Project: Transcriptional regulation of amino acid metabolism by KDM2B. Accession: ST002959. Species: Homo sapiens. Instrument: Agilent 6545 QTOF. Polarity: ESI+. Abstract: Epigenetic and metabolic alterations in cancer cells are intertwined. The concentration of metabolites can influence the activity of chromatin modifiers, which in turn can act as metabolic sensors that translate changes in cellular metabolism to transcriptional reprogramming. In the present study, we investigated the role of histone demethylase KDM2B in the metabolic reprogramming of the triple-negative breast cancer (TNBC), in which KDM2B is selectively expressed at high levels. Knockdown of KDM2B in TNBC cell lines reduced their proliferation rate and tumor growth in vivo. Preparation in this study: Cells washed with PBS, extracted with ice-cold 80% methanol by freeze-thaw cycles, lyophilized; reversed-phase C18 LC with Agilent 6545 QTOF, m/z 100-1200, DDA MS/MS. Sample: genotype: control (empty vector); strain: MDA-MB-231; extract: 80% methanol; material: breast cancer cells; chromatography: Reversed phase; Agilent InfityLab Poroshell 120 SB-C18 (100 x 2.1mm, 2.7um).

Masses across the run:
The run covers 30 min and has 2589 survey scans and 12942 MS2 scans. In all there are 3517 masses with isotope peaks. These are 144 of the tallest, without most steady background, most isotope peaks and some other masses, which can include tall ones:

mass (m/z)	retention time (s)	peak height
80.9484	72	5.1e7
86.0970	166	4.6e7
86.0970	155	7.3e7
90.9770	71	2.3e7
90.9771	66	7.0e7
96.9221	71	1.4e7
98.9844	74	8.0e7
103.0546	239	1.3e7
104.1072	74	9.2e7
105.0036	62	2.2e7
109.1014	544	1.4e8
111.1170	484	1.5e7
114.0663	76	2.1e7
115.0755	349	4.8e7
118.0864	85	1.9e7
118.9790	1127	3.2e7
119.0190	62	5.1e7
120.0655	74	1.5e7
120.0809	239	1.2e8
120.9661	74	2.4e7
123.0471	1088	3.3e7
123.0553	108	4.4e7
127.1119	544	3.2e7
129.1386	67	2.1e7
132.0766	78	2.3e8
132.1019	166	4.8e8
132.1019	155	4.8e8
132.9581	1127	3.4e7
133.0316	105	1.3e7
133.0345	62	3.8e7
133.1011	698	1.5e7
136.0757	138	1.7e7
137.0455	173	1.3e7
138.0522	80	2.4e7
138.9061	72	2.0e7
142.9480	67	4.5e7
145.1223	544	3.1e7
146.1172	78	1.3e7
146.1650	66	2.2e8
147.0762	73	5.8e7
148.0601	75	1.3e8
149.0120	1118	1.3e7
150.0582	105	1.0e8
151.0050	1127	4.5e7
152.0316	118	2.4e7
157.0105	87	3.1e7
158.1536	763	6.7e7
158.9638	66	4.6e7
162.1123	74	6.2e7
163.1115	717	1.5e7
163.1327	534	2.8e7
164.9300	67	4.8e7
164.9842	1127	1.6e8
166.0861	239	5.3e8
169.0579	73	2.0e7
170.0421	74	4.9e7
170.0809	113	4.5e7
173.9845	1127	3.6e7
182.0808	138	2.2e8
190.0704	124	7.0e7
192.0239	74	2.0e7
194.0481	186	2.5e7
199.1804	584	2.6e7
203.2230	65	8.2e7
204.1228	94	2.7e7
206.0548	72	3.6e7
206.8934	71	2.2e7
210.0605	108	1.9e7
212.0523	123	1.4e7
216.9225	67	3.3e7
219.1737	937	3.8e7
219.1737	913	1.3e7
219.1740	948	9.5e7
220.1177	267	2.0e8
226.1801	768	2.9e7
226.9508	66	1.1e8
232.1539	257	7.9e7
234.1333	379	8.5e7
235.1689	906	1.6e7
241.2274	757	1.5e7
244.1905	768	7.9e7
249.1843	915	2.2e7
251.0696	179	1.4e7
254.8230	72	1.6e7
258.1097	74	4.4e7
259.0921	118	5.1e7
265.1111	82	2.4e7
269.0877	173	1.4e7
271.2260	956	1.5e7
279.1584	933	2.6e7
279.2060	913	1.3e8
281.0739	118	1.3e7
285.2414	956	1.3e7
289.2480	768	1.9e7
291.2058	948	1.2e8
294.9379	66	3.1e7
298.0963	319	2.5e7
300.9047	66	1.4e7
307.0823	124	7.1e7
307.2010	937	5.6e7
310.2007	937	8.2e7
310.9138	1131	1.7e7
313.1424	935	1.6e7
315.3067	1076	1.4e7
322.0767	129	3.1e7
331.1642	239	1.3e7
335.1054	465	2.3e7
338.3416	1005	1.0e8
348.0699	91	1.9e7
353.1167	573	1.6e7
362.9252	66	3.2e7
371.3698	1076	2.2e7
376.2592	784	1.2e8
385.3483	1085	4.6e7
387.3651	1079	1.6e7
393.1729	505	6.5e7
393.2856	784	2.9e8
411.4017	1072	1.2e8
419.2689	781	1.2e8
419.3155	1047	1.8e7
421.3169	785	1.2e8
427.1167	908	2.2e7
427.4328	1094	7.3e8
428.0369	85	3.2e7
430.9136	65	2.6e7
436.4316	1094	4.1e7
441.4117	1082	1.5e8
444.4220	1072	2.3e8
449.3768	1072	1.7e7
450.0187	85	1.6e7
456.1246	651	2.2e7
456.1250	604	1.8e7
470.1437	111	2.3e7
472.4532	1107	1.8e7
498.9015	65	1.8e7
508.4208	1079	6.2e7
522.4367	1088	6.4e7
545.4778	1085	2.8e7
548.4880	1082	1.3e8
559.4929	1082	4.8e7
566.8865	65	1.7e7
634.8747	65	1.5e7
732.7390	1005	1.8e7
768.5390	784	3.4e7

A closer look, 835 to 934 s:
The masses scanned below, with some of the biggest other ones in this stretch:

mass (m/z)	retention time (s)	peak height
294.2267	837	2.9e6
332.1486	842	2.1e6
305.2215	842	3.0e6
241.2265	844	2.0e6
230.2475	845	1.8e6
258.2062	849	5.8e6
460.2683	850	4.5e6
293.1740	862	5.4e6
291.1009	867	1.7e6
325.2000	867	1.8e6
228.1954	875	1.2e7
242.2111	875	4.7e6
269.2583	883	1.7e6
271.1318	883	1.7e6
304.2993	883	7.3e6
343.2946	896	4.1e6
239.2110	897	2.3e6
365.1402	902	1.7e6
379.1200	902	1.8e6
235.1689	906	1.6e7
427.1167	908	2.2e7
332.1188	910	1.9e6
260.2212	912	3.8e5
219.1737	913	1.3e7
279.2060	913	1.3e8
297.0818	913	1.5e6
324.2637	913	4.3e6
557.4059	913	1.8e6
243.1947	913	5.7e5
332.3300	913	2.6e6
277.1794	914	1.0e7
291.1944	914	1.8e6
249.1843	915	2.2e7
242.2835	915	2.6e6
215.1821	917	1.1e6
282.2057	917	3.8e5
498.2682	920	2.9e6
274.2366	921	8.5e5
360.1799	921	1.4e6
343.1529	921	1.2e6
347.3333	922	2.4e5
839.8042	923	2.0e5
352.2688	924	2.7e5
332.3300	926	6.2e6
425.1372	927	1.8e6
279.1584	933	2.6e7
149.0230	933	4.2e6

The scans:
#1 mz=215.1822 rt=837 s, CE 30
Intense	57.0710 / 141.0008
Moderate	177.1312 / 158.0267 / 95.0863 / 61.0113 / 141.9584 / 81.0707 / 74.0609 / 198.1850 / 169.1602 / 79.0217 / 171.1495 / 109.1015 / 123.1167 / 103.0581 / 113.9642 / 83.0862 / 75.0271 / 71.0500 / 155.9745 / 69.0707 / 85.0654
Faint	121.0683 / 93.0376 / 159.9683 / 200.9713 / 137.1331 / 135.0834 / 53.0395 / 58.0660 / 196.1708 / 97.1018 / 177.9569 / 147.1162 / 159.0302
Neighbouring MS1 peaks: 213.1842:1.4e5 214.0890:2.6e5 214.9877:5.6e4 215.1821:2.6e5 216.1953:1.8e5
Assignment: By mass alone: 97.1018 C7H13+, 83.0862 C6H11+, 81.0707 C6H9+.

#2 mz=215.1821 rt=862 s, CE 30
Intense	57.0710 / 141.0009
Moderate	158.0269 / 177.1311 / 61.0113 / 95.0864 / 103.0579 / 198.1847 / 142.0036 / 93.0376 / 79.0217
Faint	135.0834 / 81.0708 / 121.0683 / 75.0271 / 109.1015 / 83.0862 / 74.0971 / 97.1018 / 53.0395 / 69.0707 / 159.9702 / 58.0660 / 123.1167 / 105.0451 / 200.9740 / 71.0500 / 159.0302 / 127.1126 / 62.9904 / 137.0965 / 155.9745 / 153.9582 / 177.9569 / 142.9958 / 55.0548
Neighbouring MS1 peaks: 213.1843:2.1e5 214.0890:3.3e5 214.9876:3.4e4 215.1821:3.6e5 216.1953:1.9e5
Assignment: By mass alone: 97.1018 C7H13+, 95.0864 C7H11+, 83.0862 C6H11+.

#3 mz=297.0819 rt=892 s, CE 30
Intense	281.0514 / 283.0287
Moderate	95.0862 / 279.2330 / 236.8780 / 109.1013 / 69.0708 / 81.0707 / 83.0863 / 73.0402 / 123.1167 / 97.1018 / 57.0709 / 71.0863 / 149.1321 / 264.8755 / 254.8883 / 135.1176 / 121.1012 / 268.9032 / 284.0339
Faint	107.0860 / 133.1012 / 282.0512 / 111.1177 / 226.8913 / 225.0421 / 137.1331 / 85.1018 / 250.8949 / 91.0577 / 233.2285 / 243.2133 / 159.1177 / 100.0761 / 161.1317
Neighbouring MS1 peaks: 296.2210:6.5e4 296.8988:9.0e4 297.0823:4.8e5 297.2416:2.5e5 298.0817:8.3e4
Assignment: By mass alone: 159.1177 C12H15+, 135.1176 C10H15+, 111.1177 C8H15+, 100.0761 C5H10NO+, 95.0862 C7H11+, 85.1018 C6H13+, 83.0863 C6H11+, 81.0707 C6H9+, 73.0402 C2H5N2O+, 71.0863 C5H11+.

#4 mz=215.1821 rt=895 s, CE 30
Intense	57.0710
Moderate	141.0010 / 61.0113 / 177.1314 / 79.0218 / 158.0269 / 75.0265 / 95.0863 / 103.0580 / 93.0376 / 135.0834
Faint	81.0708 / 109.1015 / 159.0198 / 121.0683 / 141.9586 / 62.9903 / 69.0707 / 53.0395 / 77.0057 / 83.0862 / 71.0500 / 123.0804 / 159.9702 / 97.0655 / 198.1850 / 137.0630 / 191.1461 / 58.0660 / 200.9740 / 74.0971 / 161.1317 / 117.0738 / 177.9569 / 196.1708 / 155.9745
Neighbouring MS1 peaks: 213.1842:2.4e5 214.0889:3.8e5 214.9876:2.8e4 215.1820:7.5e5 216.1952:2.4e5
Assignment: By mass alone: 95.0863 C7H11+.

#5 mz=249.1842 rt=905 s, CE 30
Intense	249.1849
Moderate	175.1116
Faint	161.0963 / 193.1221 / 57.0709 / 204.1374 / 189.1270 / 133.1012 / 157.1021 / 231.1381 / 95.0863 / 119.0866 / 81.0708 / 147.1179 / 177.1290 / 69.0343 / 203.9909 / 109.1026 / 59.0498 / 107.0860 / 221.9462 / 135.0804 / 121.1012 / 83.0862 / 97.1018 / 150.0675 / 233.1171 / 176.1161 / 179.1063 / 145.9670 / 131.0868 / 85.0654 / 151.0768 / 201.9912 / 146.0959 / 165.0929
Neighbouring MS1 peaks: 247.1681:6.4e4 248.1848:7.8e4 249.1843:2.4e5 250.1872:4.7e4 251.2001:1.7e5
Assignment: C16H25O2+; most likely C16H24O2 as [M+H]+. No structure assigned.
Assigned peaks: 249.1849: C16H25O2+ (precursor) | 193.1221: C12H17O2+ (C4H8 lost) | 177.1290: C12H17O+ (C4H8O lost) | 175.1116: C12H15O+ (C4H10O lost) | 161.0963: C11H13O+ (C5H12O lost) | 151.0768: C9H11O2+ (C7H14 lost) | 147.1179: C11H15+ (C5H10O2 lost) | 135.0804: C9H11O+ (C7H14O lost) | 133.1012: C10H13+ (C6H12O2 lost) | 131.0868: C10H11+ (C6H14O2 lost) | 121.1012: C9H13+ (C7H12O2 lost) | 119.0866: C9H11+ (C7H14O2 lost) | 109.1026: C8H13+ (C8H12O2 lost) | 107.0860: C8H11+ (C8H14O2 lost) | 97.1018: C7H13+ (C9H12O2 lost) | 95.0863: C7H11+ (C9H14O2 lost) | 85.0654: C5H9O+ (C11H16O lost) | 83.0862: C6H11+ (C10H14O2 lost) | 81.0708: C6H9+ (C10H16O2 lost) | 69.0343: C4H5O+ (C12H20O lost) | 59.0498: C3H7O+ (C13H18O lost) | 57.0709: C4H9+ (C12H16O2 lost)

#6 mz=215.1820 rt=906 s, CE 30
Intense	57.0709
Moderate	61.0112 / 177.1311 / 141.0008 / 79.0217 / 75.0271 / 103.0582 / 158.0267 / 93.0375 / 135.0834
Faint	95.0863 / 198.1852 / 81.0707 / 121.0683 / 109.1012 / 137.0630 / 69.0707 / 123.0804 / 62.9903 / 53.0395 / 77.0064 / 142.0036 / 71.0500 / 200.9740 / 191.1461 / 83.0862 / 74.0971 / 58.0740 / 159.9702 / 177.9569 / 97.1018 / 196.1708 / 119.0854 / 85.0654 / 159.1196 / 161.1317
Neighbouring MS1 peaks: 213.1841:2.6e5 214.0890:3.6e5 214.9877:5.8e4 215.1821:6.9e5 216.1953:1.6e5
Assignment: By mass alone: 95.0863 C7H11+, 81.0707 C6H9+.

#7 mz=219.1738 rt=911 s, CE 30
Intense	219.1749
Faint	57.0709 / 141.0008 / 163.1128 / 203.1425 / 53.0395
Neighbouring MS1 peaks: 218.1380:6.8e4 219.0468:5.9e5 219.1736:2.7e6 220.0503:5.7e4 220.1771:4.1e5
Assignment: C15H23O+; most likely C15H22O as [M+H]+. No structure assigned.
Chance of each structure for C15H22O [M+H]+: 20% 3,5-Di-tert-butylbenzaldehyde, CC(C)(C)c1cc(C=O)cc(C(C)(C)C)c1 | 80% something else
Assigned peaks: 219.1749: C15H23O+ (precursor) | 163.1128: C11H15O+ (C4H8 lost) | 57.0709: C4H9+ (C11H14O lost) | 53.0395: C4H5+ (C11H18O lost)

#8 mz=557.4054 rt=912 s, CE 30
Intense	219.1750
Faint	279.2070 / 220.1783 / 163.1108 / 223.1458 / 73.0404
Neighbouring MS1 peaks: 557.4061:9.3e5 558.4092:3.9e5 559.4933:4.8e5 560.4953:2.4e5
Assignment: Composition C32H53N4O4+; not identified further.
Chance of each structure for C16H26N2O2 [2M+H]+: 29% (3,5-ditert-butyl-4-hydroxyphenyl)methylurea, CC(C)(C)c1cc(CNC(N)=O)cc(C(C)(C)C)c1O | 10% CN(Cc1cc(C(C)(C)C)c(O)c(C(C)(C)C)c1)N=O (in silico) | 61% something else
Assigned peaks: 279.2070: C16H27N2O2+ | 219.1750: C15H23O+

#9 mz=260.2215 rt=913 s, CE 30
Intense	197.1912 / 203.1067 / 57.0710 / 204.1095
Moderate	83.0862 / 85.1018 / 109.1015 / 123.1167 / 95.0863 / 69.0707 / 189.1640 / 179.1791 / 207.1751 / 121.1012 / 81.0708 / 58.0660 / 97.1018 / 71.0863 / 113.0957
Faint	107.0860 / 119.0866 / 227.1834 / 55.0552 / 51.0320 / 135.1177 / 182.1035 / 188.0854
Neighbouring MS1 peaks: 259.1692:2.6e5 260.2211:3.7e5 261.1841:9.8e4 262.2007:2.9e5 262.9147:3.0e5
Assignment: C14H30NO3+; most likely C14H26O3 as [M+NH4]+. No structure assigned.
Assigned peaks: 207.1751: C14H23O+ (2 H2O + NH3 lost) | 197.1912: C13H25O+ (CH5NO2 lost) | 189.1640: C14H21+ | 135.1177: C10H15+ | 123.1167: C9H15+ | 121.1012: C9H13+ | 119.0866: C9H11+ | 113.0957: C7H13O+ (C7H17NO2 lost) | 109.1015: C8H13+ | 107.0860: C8H11+ | 97.1018: C7H13+ (C7H17NO3 lost) | 95.0863: C7H11+ | 85.1018: C6H13+ (C8H17NO3 lost) | 83.0862: C6H11+ (C8H19NO3 lost) | 81.0708: C6H9+ | 71.0863: C5H11+ (C9H19NO3 lost) | 69.0707: C5H9+ (C9H21NO3 lost) | 57.0710: C4H9+ | 55.0552: C4H7+

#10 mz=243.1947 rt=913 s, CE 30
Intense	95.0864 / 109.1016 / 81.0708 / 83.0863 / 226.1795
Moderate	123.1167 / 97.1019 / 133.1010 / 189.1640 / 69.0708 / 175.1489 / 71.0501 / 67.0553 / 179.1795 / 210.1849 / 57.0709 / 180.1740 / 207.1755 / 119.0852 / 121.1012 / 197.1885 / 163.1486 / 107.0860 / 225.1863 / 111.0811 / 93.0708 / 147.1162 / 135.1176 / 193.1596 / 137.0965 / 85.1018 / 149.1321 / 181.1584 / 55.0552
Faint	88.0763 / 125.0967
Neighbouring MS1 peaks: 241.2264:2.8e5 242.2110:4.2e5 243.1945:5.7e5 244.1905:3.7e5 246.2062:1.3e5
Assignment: C14H27O3+; most likely C14H26O3 as [M+H]+. No structure assigned.
Chance of each structure for C14H26O3 [M+H]+: 10% 13-keto myristic acid, CC(=O)CCCCCCCCCCCC(=O)O | 90% something else
Assigned peaks: 225.1863: C14H25O2+ (H2O lost) | 207.1755: C14H23O+ (2 H2O lost) | 193.1596: C13H21O+ | 189.1640: C14H21+ (3 H2O lost) | 181.1584: C12H21O+ (C2H6O2 lost) | 179.1795: C13H23+ (CH2O2 + H2O lost) | 175.1489: C13H19+ | 163.1486: C12H19+ | 149.1321: C11H17+ | 133.1010: C10H13+ | 125.0967: C8H13O+ (C6H14O2 lost) | 123.1167: C9H15+ (C5H12O3 lost) | 121.1012: C9H13+ | 119.0852: C9H11+ | 111.0811: C7H11O+ (C7H16O2 lost) | 109.1016: C8H13+ (C6H14O3 lost) | 107.0860: C8H11+ | 97.1019: C7H13+ (C7H14O3 lost) | 95.0864: C7H11+ (C7H16O3 lost) | 93.0708: C7H9+ | 85.1018: C6H13+ (C8H14O3 lost) | 83.0863: C6H11+ (C8H16O3 lost) | 81.0708: C6H9+ (C8H18O3 lost) | 71.0501: C4H7O+ (C10H20O2 lost) | 69.0708: C5H9+ (C9H18O3 lost) | 67.0553: C5H7+ (C9H20O3 lost) | 57.0709: C4H9+ (C10H18O3 lost) | 55.0552: C4H7+ (C10H20O3 lost)

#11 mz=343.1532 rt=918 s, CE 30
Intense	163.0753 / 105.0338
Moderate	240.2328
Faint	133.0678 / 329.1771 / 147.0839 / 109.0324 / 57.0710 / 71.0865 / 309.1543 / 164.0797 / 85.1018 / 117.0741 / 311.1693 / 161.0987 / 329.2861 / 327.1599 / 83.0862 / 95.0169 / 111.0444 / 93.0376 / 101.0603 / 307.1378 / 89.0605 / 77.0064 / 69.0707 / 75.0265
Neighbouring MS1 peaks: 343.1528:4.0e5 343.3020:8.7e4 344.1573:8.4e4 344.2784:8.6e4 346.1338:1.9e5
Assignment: [M+H]+ of C20H22O5; best candidate, uncertain: Di(propylene glycol) dibenzoate, CC(COCC(C)OC(=O)c1ccccc1)OC(=O)c1ccccc1. Likely class: Benzene and substituted derivatives. This scan alone may not settle the call.
Chance of each structure for C20H22O5 [M+H]+: 57% Di(propylene glycol) dibenzoate, CC(COCC(C)OC(=O)c1ccccc1)OC(=O)c1ccccc1 | 10% 2-(2-benzoyloxypropoxy)propyl benzoate, CC(COC(=O)c1ccccc1)OCC(C)OC(=O)c1ccccc1 | 9% 3-(3-benzoyloxypropoxy)propyl benzoate, O=C(OCCCOCCCOC(=O)c1ccccc1)c1ccccc1 | 8% 2-(1-benzoyloxypropan-2-yloxy)propyl benzoate, CC(COC(=O)c1ccccc1)OC(C)COC(=O)c1ccccc1 | 16% something else
Assigned peaks: 163.0753: C10H11O2+ (C10H12O3 lost) | 105.0338: C7H5O+ | 71.0865: C5H11+ | 57.0710: C4H9+

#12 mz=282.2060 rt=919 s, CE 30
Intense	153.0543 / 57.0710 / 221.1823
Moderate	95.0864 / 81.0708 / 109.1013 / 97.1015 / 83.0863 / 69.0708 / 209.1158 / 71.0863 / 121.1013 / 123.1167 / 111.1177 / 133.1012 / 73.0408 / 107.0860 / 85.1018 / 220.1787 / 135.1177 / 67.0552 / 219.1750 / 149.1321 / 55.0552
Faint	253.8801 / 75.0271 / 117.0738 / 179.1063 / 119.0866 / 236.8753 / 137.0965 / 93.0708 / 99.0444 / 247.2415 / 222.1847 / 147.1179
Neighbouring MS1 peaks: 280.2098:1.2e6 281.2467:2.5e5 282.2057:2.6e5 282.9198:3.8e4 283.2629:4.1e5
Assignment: C16H28NO3+; most likely C16H24O3 as [M+NH4]+. No structure assigned.
Assigned peaks: 219.1750: C15H23O+ (CH5NO2 lost) | 153.0543: C8H9O3+ (C8H19N lost) | 149.1321: C11H17+ (C5H11NO3 lost) | 147.1179: C11H15+ (C5H13NO3 lost) | 137.0965: C9H13O+ (C7H15NO2 lost) | 135.1177: C10H15+ (C6H13NO3 lost) | 133.1012: C10H13+ (C6H15NO3 lost) | 123.1167: C9H15+ (C7H13NO3 lost) | 121.1013: C9H13+ (C7H15NO3 lost) | 119.0866: C9H11+ (C7H17NO3 lost) | 111.1177: C8H15+ (C8H13NO3 lost) | 109.1013: C8H13+ (C8H15NO3 lost) | 107.0860: C8H11+ (C8H17NO3 lost) | 99.0444: C5H7O2+ (C11H21NO lost) | 97.1015: C7H13+ (C9H15NO3 lost) | 95.0864: C7H11+ (C9H17NO3 lost) | 93.0708: C7H9+ (C9H19NO3 lost) | 85.1018: C6H13+ (C10H15NO3 lost) | 83.0863: C6H11+ (C10H17NO3 lost) | 81.0708: C6H9+ | 71.0863: C5H11+ | 69.0708: C5H9+ | 67.0552: C5H7+ | 57.0710: C4H9+ | 55.0552: C4H7+

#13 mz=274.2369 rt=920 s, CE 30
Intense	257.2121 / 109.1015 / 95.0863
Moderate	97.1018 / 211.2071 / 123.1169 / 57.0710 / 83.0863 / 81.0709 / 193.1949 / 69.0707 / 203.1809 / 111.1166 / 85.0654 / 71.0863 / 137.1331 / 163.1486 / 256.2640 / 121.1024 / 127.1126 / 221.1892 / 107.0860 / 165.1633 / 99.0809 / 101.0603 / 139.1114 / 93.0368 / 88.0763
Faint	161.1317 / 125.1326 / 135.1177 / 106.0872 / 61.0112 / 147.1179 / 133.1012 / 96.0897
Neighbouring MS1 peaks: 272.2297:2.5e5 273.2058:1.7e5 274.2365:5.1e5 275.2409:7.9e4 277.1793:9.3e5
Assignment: Composition C15H32NO3+; not identified further.
Assigned peaks: 257.2121: C15H29O3+ (NH3 lost) | 211.2071: C14H27O+ (CH5NO2 lost) | 203.1809: C15H23+ | 193.1949: C14H25+ | 163.1486: C12H19+ | 147.1179: C11H15+ | 139.1114: C9H15O+ | 137.1331: C10H17+ | 135.1177: C10H15+ | 133.1012: C10H13+ | 127.1126: C8H15O+ (C7H17NO2 lost) | 125.1326: C9H17+ (C6H15NO3 lost) | 123.1169: C9H15+ | 121.1024: C9H13+ | 111.1166: C8H15+ (C7H17NO3 lost) | 109.1015: C8H13+ | 107.0860: C8H11+ | 101.0603: C5H9O2+ (C10H23NO lost) | 99.0809: C6H11O+ (C9H21NO2 lost) | 97.1018: C7H13+ (C8H19NO3 lost) | 95.0863: C7H11+ | 85.0654: C5H9O+ (C10H23NO2 lost) | 83.0863: C6H11+ (C9H21NO3 lost) | 81.0709: C6H9+ | 71.0863: C5H11+ | 69.0707: C5H9+ | 57.0710: C4H9+

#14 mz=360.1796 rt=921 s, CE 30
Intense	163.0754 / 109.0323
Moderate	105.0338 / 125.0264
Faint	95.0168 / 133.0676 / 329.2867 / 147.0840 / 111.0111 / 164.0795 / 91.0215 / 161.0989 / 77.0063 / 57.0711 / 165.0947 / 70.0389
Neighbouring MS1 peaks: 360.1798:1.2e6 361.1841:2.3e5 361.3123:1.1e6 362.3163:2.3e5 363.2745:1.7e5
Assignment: Comes out with scan 11, and the two masses fit one molecule, C20H22O5, as [M+H]+ there and [M+NH4]+ here. So this ion is probably C20H26NO5+.
Assigned peaks: 163.0754: C10H11O2+ (C10H15NO3 lost) | 105.0338: C7H5O+

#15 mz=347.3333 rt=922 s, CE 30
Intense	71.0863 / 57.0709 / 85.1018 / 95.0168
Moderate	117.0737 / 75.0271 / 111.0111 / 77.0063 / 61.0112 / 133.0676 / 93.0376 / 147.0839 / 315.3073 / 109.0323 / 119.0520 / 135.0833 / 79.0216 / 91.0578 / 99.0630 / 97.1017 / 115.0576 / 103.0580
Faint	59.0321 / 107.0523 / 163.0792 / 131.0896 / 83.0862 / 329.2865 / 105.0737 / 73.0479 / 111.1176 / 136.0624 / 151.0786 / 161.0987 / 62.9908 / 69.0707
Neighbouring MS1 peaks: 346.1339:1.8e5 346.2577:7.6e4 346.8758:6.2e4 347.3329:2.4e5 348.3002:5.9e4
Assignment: By mass alone: 136.0624 C5H6N5+, 111.1176 C8H15+, 97.1017 C7H13+, 85.1018 C6H13+, 83.0862 C6H11+, 71.0863 C5H11+, 69.0707 C5H9+.

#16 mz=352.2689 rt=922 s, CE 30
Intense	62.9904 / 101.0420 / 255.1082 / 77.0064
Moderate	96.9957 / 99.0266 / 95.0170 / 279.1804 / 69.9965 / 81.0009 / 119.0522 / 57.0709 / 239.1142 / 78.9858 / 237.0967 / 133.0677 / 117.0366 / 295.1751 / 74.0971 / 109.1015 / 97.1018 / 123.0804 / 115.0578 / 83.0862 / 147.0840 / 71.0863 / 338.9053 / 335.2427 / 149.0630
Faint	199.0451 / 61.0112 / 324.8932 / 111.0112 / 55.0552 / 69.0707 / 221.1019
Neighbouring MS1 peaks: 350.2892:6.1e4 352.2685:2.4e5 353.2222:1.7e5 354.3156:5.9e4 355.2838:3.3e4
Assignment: By mass alone: 123.0804 C8H11O+, 109.1015 C8H13+, 97.1018 C7H13+, 83.0862 C6H11+, 74.0971 C4H12N+, 71.0863 C5H11+.

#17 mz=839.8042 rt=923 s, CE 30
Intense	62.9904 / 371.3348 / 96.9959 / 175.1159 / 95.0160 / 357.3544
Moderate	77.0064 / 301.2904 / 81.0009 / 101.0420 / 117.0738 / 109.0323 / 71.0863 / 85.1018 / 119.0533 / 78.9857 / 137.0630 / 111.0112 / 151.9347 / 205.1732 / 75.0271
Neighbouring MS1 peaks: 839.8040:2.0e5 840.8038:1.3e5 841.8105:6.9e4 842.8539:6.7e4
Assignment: By mass alone: 85.1018 C6H13+, 71.0863 C5H11+.

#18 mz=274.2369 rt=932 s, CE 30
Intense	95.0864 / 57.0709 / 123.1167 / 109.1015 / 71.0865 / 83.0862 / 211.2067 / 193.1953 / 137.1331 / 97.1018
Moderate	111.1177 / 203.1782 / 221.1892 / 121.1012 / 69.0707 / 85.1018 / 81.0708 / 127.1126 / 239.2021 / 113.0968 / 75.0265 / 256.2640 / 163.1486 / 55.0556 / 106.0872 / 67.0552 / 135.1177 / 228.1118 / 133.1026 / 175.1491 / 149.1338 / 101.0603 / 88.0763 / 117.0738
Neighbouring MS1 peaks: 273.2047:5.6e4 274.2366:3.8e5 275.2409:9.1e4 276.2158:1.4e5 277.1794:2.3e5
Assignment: Composition C15H32NO3+; not identified further.
Assigned peaks: 239.2021: C15H27O2+ (H2O + NH3 lost) | 211.2067: C14H27O+ (CH5NO2 lost) | 193.1953: C14H25+ | 175.1491: C13H19+ | 163.1486: C12H19+ | 149.1338: C11H17+ | 137.1331: C10H17+ | 135.1177: C10H15+ | 133.1026: C10H13+ | 127.1126: C8H15O+ (C7H17NO2 lost) | 123.1167: C9H15+ | 121.1012: C9H13+ | 113.0968: C7H13O+ (C8H19NO2 lost) | 111.1177: C8H15+ (C7H17NO3 lost) | 109.1015: C8H13+ | 101.0603: C5H9O2+ (C10H23NO lost) | 97.1018: C7H13+ (C8H19NO3 lost) | 95.0864: C7H11+ | 85.1018: C6H13+ (C9H19NO3 lost) | 83.0862: C6H11+ (C9H21NO3 lost) | 81.0708: C6H9+ | 71.0865: C5H11+ | 69.0707: C5H9+ | 67.0552: C5H7+ | 57.0709: C4H9+

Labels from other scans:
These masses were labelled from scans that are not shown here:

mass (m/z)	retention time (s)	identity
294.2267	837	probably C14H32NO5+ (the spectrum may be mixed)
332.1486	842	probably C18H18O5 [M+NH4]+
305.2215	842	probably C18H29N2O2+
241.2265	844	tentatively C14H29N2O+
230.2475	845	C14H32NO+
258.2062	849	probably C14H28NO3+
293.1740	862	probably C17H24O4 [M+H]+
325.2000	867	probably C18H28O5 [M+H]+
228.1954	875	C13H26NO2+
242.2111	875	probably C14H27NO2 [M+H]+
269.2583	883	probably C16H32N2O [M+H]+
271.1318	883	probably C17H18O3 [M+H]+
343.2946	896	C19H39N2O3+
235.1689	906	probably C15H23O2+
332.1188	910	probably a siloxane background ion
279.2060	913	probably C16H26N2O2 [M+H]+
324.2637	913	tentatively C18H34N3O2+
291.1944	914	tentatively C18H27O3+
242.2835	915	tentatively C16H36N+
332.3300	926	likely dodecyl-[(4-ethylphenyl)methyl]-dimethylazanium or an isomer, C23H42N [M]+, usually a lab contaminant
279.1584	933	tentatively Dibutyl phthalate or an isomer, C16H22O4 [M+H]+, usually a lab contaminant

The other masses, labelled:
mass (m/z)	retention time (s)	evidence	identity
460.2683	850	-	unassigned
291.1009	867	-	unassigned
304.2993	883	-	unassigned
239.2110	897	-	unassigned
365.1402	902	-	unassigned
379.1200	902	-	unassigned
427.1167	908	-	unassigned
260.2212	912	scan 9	probably C14H26O3 [M+NH4]+
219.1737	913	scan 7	probably C15H22O [M+H]+
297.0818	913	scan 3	unassigned
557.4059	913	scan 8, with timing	probably [2M+H]+ of the molecule that gives 279.2060 (C16H26N2O2)
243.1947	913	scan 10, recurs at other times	probably C14H26O3 [M+H]+ (perhaps background, or a peak's tail)
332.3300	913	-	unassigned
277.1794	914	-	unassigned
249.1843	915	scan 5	probably C16H24O2 [M+H]+
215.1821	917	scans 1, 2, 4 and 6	unassigned
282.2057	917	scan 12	probably C16H24O3 [M+NH4]+
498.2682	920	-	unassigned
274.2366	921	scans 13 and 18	C15H32NO3+
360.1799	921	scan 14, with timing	probably [M+NH4]+ of the molecule that gives 343.1529 (tentatively Di(propylene glycol) dibenzoate), usually a lab contaminant
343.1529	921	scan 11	tentatively Di(propylene glycol) dibenzoate, C20H22O5 [M+H]+, usually a lab contaminant
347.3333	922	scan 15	unassigned
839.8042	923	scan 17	unassigned
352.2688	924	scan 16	unassigned
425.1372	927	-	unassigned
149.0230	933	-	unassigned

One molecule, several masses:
- At 913 s, 2 masses probably come from one molecule, C16H26N2O2: 279.2060 [M+H]+ and 557.4059 [2M+H]+.
- At 921 s, 2 masses probably come from one molecule, tentatively Di(propylene glycol) dibenzoate (C20H22O5), usually a lab contaminant: 343.1529 [M+H]+ and 360.1799 [M+NH4]+.